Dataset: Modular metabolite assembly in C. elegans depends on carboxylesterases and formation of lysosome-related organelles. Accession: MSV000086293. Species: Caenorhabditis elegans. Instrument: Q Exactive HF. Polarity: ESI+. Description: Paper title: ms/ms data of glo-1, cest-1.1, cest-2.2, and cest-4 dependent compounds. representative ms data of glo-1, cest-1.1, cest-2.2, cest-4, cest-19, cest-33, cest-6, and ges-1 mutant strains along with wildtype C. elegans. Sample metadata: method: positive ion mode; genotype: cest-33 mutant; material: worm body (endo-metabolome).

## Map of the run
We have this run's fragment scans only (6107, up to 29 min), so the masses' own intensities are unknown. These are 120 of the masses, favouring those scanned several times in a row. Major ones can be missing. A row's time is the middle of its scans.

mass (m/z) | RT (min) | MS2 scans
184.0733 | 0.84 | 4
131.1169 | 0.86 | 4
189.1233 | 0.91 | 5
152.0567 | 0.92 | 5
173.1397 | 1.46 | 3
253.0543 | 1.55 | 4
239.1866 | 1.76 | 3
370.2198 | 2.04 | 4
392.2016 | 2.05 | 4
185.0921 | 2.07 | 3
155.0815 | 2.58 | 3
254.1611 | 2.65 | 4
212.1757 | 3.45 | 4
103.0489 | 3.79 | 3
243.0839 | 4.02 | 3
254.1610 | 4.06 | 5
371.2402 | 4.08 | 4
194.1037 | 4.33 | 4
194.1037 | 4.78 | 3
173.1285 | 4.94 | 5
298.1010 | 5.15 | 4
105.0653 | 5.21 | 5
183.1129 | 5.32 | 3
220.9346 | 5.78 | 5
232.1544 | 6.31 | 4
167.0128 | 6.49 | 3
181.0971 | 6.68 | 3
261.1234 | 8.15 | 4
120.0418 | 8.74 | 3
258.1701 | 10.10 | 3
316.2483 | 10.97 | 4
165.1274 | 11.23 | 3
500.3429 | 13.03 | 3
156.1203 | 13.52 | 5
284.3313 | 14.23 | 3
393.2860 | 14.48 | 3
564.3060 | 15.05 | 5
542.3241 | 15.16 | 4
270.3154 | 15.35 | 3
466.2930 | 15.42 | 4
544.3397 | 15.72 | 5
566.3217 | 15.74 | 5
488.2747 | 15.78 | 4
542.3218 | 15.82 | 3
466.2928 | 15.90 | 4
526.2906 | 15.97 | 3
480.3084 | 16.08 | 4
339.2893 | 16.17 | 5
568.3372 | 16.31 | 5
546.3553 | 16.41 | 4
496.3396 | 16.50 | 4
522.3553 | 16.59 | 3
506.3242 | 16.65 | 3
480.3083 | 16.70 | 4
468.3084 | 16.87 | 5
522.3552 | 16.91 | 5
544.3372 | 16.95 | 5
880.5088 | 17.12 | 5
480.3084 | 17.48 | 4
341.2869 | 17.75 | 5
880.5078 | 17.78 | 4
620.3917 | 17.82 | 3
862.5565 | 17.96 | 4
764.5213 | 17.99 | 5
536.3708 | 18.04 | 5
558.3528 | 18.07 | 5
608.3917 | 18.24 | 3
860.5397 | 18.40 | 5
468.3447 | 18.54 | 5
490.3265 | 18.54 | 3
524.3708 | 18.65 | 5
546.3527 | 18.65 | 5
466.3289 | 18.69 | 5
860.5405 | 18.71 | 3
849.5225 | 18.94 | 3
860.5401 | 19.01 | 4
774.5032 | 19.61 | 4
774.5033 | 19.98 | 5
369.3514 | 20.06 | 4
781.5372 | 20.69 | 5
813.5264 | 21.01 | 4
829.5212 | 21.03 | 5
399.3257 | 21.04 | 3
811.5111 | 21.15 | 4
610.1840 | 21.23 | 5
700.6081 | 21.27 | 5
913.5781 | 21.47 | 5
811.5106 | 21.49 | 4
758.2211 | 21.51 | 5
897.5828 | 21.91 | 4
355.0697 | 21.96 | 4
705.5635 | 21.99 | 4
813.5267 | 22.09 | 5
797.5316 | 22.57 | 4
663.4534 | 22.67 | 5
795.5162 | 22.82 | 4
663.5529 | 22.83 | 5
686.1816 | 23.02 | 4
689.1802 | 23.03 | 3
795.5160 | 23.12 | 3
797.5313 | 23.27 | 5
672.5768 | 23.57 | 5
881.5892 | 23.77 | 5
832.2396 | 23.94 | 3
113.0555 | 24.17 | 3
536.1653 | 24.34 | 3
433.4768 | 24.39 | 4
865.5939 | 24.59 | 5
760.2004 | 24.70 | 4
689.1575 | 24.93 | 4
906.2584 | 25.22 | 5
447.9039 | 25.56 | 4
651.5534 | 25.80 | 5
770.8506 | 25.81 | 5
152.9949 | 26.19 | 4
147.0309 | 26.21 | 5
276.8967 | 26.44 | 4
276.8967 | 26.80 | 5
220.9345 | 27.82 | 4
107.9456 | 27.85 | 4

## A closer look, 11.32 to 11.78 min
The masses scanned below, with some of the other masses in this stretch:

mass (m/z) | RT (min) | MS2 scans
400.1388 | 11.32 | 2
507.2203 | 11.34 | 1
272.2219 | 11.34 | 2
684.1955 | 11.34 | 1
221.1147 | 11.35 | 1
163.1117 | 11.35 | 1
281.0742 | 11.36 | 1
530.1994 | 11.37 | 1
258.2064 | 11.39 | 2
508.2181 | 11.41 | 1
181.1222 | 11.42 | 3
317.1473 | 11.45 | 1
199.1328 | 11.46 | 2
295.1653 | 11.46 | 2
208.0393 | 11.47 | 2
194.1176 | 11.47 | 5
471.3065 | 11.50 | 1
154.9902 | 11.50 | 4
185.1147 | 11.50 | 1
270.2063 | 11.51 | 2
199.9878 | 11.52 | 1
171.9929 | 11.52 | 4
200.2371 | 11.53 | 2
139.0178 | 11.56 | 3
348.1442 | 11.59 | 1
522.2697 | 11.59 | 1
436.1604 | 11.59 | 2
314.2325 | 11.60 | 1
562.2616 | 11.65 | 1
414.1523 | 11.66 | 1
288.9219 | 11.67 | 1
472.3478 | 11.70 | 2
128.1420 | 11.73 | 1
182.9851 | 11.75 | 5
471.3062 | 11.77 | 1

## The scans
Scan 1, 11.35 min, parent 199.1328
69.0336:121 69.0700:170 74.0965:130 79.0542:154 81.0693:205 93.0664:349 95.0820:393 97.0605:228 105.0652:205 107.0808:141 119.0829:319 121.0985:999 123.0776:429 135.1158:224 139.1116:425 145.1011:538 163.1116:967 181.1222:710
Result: C11H19O3+; most likely C11H18O3 as [M+H]+. No structure assigned.
Annotated peaks: 181.1222 C11H17O2+ loss of H2O; 163.1116 C11H15O+ loss of 2 H2O; 145.1011 C11H13+ loss of 3 H2O; 139.1116 C9H15O+ loss of C2H4O2; 135.1158 C10H15+ loss of CH2O2 + H2O; 81.0693 C6H9+; 79.0542 C6H7+; 69.0700 C5H9+; 69.0336 C4H5O+

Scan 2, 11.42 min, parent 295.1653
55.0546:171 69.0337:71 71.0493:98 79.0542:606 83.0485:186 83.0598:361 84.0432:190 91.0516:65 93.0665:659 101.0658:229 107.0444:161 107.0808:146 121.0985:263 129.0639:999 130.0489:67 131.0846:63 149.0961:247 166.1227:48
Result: C15H23N2O4+; most likely C15H22N2O4 as [M+H]+. No structure assigned.

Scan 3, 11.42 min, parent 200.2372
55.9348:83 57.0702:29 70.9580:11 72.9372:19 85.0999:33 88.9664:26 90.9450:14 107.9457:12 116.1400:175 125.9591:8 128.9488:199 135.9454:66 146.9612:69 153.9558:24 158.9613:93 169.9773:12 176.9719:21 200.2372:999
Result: Ion formula probably C13H30N+. This spectrum alone may not be enough to confirm it.

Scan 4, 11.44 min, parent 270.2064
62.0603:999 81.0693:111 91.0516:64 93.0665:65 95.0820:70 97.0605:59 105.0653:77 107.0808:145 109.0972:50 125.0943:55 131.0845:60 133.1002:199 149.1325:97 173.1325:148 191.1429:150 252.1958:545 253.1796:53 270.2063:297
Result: A weak lead: NAE 13:2;O, C15H27NO3, [M+H]+.
Annotated peaks: 270.2063 C15H28NO3+ (precursor); 191.1429 C13H19O+; 173.1325 C13H17+; 149.1325 C11H17+; 133.1002 C10H13+; 131.0845 C10H11+; 81.0693 C6H9+; 62.0603 C2H8NO+

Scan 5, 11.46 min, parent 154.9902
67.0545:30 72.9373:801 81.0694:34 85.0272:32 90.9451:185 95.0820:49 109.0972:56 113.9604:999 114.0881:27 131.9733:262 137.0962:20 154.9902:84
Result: Likely inorganic or metal-containing ion.

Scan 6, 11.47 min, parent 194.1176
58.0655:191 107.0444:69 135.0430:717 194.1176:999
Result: Tentatively (4-carboxyphenyl)methyl-trimethylazanium, C[N+](C)(C)Cc1ccc(C(=O)O)cc1 (C11H16NO2, [M]+).
Annotated peaks: 194.1176 C11H16NO2+ (precursor); 135.0430 C8H7O2+ loss of C3H9N; 58.0655 C3H8N+
Chance of each structure for C11H16NO2 [M]+: 0.58 (4-carboxyphenyl)methyl-trimethylazanium, C[N+](C)(C)Cc1ccc(C(=O)O)cc1; 0.06 (3-carboxyphenyl)methyl-trimethylazanium, C[N+](C)(C)Cc1cccc(C(=O)O)c1; 0.36 not listed

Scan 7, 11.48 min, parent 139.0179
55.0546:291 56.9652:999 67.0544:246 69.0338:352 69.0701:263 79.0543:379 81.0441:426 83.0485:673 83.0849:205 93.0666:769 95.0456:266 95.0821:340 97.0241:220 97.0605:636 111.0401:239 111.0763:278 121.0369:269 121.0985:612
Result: Unknown.

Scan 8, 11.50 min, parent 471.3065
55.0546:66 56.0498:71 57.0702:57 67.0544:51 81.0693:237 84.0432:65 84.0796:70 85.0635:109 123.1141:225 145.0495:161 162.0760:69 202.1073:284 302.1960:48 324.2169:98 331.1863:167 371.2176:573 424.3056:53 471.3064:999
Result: Ion formula probably C24H43N2O7+.
Annotated peaks: 471.3064 C24H43N2O7+ (precursor); 202.1073 C9H16NO4+; 162.0760 C6H12NO4+; 145.0495 C6H9O4+; 85.0635 C5H9O+; 84.0796 C5H10N+; 84.0432 C4H6NO+; 81.0693 C6H9+; 67.0544 C5H7+; 57.0702 C4H9+; 56.0498 C3H6N+; 55.0546 C4H7+

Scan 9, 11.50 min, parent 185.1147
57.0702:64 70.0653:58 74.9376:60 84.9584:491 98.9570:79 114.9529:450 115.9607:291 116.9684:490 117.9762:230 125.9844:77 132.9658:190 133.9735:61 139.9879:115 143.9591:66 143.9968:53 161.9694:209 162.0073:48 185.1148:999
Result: Likely inorganic or metal-containing ion. A better scan would help confirm this.

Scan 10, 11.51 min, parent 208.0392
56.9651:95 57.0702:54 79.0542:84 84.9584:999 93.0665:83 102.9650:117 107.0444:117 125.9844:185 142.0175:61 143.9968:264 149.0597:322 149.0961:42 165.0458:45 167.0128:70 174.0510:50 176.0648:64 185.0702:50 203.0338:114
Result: Likely inorganic or metal-containing ion.

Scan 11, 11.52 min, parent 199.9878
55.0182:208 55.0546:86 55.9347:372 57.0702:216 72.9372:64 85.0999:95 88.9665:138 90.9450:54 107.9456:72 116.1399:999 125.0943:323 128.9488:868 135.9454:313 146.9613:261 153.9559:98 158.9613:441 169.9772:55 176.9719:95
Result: Likely inorganic or metal-containing ion.

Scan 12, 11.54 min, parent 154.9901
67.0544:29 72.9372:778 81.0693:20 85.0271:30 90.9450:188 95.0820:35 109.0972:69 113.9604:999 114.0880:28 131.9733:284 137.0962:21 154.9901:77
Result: Likely inorganic or metal-containing ion.

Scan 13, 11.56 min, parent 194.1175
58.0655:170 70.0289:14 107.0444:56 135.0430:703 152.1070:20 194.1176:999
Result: Tentatively (4-carboxyphenyl)methyl-trimethylazanium, C[N+](C)(C)Cc1ccc(C(=O)O)cc1 (C11H16NO2, [M]+).
Annotated peaks: 194.1176 C11H16NO2+ (precursor); 135.0430 C8H7O2+ loss of C3H9N; 58.0655 C3H8N+
Chance of each structure for C11H16NO2 [M]+: 0.58 (4-carboxyphenyl)methyl-trimethylazanium, C[N+](C)(C)Cc1ccc(C(=O)O)cc1; 0.06 (3-carboxyphenyl)methyl-trimethylazanium, C[N+](C)(C)Cc1cccc(C(=O)O)c1; 0.36 not listed

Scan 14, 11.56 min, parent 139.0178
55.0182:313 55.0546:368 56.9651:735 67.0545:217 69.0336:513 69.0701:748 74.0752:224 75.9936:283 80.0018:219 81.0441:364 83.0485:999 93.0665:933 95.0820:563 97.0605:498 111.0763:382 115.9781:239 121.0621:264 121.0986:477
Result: No annotation.

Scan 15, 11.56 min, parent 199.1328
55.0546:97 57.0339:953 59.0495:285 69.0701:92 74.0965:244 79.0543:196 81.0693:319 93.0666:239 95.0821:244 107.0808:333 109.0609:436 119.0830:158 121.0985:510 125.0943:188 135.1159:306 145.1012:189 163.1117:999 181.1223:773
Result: C11H19O3+; most likely C11H18O3 as [M+H]+. No structure assigned.
Annotated peaks: 181.1223 C11H17O2+ loss of H2O; 163.1117 C11H15O+ loss of 2 H2O; 145.1012 C11H13+ loss of 3 H2O; 135.1159 C10H15+ loss of CH2O2 + H2O; 81.0693 C6H9+; 79.0543 C6H7+; 69.0701 C5H9+; 59.0495 C3H7O+; 57.0339 C3H5O+; 55.0546 C4H7+

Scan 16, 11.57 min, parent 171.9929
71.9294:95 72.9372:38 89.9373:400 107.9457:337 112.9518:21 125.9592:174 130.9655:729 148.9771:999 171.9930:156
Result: Likely inorganic or metal-containing ion.

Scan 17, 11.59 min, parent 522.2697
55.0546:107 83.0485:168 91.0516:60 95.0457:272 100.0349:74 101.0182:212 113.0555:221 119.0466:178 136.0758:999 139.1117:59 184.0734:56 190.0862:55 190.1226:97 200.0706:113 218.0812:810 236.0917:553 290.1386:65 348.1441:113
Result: Tentatively osas#10, CC(CCCCCCC(=O)O)OC1OC(C)C(OC(=O)CCC(=O)NCC(O)c2ccc(O)cc2)CC1O or a related isomer (C27H41NO10, [M+H-H2O]+).

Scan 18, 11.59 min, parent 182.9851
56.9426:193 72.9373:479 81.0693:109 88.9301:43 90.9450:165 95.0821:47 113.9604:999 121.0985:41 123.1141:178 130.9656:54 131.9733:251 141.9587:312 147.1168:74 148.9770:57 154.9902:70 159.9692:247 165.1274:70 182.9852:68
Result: Likely inorganic or metal-containing ion.

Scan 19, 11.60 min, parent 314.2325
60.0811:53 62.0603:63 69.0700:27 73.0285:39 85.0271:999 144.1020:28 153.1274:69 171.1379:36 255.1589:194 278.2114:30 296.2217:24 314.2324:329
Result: Level 3: CAR 10:1 | C17H31NO4 | [M+H]+.
Annotated peaks: 314.2324 C17H32NO4+ (precursor); 153.1274 C10H17O+; 85.0271 C4H5O2+; 62.0603 C2H8NO+; 60.0811 C3H10N+

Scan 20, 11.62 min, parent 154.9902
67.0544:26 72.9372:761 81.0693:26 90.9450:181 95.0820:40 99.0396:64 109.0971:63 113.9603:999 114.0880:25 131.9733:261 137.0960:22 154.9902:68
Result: Likely inorganic or metal-containing ion.

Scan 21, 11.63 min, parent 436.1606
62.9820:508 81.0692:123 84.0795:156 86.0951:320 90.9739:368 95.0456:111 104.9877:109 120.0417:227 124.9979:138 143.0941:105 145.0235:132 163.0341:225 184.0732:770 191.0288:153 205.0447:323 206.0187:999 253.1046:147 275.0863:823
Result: Low-mass fragments fit 81.0692 C6H9+.

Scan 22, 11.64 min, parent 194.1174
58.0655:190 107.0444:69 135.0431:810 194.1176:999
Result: Tentatively (4-carboxyphenyl)methyl-trimethylazanium, C[N+](C)(C)Cc1ccc(C(=O)O)cc1 (C11H16NO2, [M]+).
Annotated peaks: 194.1176 C11H16NO2+ (precursor); 135.0431 C8H7O2+ loss of C3H9N; 58.0655 C3H8N+
Chance of each structure for C11H16NO2 [M]+: 0.58 (4-carboxyphenyl)methyl-trimethylazanium, C[N+](C)(C)Cc1ccc(C(=O)O)cc1; 0.06 (3-carboxyphenyl)methyl-trimethylazanium, C[N+](C)(C)Cc1cccc(C(=O)O)c1; 0.36 not listed

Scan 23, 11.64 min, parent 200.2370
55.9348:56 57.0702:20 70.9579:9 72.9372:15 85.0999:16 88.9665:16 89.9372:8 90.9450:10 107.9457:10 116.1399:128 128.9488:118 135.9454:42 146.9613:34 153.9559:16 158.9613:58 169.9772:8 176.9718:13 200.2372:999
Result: Ion formula probably C13H30N+. This spectrum alone may not be enough to confirm it.

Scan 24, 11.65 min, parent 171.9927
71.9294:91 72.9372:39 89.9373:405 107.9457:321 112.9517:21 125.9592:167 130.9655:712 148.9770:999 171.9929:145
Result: Likely inorganic or metal-containing ion.

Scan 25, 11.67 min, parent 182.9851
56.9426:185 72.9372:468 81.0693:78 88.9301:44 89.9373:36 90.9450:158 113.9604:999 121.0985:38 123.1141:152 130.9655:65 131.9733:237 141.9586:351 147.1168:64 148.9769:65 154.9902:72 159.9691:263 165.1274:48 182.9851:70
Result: Likely inorganic or metal-containing ion.

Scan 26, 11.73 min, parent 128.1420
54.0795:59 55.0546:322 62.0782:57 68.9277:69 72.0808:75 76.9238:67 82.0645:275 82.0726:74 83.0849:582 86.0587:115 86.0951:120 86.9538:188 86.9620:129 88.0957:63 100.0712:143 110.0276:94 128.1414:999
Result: Losses from the precursor: C3H6 to 86.0951, C2H7N to 83.0849. Low-mass fragments fit 83.0849 C6H11+, 72.0808 C4H10N+.

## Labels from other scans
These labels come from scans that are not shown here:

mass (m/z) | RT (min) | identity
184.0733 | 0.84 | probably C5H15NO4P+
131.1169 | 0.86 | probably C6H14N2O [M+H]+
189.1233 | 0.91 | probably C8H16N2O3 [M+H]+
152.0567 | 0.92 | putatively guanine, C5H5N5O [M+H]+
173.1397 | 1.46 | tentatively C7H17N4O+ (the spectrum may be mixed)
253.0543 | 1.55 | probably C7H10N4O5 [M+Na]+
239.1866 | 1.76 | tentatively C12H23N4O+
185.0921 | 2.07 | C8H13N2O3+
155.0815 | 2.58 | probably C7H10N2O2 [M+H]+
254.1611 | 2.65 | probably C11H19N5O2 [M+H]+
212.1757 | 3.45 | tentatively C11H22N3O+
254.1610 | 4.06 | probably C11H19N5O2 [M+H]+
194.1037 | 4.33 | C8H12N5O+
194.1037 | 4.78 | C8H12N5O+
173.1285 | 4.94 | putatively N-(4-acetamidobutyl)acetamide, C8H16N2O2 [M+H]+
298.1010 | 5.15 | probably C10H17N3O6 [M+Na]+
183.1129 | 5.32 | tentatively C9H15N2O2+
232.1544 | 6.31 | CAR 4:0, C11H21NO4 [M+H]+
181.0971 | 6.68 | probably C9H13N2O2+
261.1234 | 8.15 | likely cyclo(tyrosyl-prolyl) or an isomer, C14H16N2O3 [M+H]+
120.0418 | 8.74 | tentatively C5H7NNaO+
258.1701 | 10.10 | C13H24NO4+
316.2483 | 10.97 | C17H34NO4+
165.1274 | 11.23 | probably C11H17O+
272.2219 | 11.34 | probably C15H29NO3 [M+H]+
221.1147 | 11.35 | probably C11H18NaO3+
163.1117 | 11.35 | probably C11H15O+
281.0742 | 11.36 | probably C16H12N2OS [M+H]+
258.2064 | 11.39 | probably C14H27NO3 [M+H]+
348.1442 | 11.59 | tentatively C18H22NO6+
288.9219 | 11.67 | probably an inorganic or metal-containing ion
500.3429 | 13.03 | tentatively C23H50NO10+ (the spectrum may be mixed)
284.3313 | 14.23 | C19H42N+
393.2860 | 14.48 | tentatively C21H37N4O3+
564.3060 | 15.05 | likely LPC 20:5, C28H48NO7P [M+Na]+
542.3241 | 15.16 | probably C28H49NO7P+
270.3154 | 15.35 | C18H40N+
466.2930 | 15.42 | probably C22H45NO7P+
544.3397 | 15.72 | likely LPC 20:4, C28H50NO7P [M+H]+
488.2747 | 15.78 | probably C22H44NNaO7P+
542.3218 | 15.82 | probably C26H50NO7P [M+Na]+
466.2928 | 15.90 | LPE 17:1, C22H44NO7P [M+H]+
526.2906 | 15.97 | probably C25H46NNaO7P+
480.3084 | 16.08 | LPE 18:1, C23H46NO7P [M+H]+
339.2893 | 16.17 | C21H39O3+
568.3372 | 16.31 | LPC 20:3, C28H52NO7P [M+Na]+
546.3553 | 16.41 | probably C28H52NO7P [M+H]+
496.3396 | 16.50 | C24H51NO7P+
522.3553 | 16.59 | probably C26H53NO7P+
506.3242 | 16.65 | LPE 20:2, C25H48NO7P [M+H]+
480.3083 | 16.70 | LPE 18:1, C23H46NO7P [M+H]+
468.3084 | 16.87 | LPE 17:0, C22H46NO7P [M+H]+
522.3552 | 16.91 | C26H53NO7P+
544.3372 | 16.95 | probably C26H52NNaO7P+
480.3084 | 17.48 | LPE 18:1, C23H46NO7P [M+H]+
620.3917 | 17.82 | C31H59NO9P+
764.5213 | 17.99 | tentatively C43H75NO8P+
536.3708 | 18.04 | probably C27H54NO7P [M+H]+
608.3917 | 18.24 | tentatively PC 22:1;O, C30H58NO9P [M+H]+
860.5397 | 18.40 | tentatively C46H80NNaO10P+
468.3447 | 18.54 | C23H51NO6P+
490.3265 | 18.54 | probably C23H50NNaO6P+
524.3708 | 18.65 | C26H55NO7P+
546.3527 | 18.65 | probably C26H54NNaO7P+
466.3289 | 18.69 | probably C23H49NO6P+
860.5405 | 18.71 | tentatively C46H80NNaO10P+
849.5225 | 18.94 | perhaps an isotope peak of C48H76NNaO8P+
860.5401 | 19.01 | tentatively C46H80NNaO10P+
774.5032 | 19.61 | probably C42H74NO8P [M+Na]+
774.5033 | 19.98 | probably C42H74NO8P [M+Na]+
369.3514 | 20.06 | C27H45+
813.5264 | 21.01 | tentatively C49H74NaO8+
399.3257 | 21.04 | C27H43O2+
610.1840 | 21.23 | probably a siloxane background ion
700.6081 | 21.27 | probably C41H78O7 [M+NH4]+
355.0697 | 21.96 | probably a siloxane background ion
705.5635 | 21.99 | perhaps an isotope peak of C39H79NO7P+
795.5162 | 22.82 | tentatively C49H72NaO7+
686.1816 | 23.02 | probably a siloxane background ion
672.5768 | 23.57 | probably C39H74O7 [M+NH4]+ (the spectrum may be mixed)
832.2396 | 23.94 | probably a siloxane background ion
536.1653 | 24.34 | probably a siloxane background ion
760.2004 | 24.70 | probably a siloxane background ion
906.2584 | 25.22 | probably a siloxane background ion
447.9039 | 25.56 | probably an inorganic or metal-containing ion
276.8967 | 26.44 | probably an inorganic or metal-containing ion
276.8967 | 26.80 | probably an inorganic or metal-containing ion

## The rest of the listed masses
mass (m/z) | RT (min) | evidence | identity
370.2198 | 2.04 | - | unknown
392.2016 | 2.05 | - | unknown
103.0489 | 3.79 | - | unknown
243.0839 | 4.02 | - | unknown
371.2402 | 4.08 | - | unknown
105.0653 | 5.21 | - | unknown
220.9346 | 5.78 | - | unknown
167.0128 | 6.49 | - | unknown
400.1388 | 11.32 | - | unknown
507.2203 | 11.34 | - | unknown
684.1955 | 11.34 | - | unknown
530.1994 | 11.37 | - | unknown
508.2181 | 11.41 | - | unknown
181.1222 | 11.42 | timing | probably [M+H-H2O]+ of the molecule that gives 199.1328 (C11H18O3)
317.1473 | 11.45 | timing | probably [M+Na]+ of the molecule that gives 295.1653 (C15H22N2O4)
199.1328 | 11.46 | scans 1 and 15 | probably C11H18O3 [M+H]+
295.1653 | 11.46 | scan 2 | probably C15H22N2O4 [M+H]+
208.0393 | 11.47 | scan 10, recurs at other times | probably an inorganic or metal-containing ion (perhaps background, or a peak's tail)
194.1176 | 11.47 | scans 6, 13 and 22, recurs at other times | tentatively (4-carboxyphenyl)methyl-trimethylazanium, C11H16NO2 [M]+, usually a lab contaminant (perhaps background, or a peak's tail)
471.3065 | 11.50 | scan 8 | tentatively C24H43N2O7+
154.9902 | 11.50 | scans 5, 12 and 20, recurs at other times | probably an inorganic or metal-containing ion (perhaps background, or a peak's tail)
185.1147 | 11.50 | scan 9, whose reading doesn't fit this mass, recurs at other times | unknown (perhaps background, or a peak's tail)
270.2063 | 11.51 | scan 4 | tentatively NAE 13:2;O, C15H27NO3 [M+H]+
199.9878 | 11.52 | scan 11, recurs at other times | probably an inorganic or metal-containing ion (perhaps background, or a peak's tail)
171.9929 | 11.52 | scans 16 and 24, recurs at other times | probably an inorganic or metal-containing ion (perhaps background, or a peak's tail)
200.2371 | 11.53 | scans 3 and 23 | tentatively C13H30N+
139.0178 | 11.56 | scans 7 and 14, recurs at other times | unknown (perhaps background, or a peak's tail)
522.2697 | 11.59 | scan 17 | tentatively osas#10 or an isomer, C27H41NO10 [M+H-H2O]+
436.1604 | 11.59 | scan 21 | unknown
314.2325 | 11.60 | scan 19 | CAR 10:1, C17H31NO4 [M+H]+
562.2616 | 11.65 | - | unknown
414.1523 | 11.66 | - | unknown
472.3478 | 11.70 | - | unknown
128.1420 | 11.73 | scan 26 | unknown
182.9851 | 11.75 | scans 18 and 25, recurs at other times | probably an inorganic or metal-containing ion (perhaps background, or a peak's tail)
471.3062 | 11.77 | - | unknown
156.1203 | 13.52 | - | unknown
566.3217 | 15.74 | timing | probably [M+Na]+ of the molecule that gives 544.3397 (likely LPC 20:4)
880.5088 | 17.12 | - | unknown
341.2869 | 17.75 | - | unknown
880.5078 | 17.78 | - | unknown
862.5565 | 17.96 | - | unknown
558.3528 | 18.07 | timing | probably [M+Na]+ of the molecule that gives 536.3708 (C27H54NO7P)
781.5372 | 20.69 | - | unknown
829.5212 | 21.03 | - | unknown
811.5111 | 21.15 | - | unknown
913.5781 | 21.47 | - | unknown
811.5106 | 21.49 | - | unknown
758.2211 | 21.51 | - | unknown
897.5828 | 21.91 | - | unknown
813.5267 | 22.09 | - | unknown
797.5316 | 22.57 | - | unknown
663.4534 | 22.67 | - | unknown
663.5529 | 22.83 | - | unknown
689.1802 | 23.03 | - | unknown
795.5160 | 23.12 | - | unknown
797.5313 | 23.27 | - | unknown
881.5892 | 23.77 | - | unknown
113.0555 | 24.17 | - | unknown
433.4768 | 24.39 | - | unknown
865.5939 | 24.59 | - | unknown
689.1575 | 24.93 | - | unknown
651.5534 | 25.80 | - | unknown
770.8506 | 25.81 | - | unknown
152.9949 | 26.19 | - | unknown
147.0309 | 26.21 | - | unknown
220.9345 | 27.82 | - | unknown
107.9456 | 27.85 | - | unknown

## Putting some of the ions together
- At 11.46 min, 2 masses probably come from one molecule, C11H18O3: 199.1328 [M+H]+ and 181.1222 [M+H-H2O]+.
- At 11.46 min, 2 masses probably come from one molecule, C15H22N2O4: 295.1653 [M+H]+ and 317.1473 [M+Na]+.
- At 15.72 min, 2 masses probably come from one molecule, likely LPC 20:4 (C28H50NO7P): 544.3397 [M+H]+ and 566.3217 [M+Na]+.
- At 18.04 min, 2 masses probably come from one molecule, C27H54NO7P: 536.3708 [M+H]+ and 558.3528 [M+Na]+.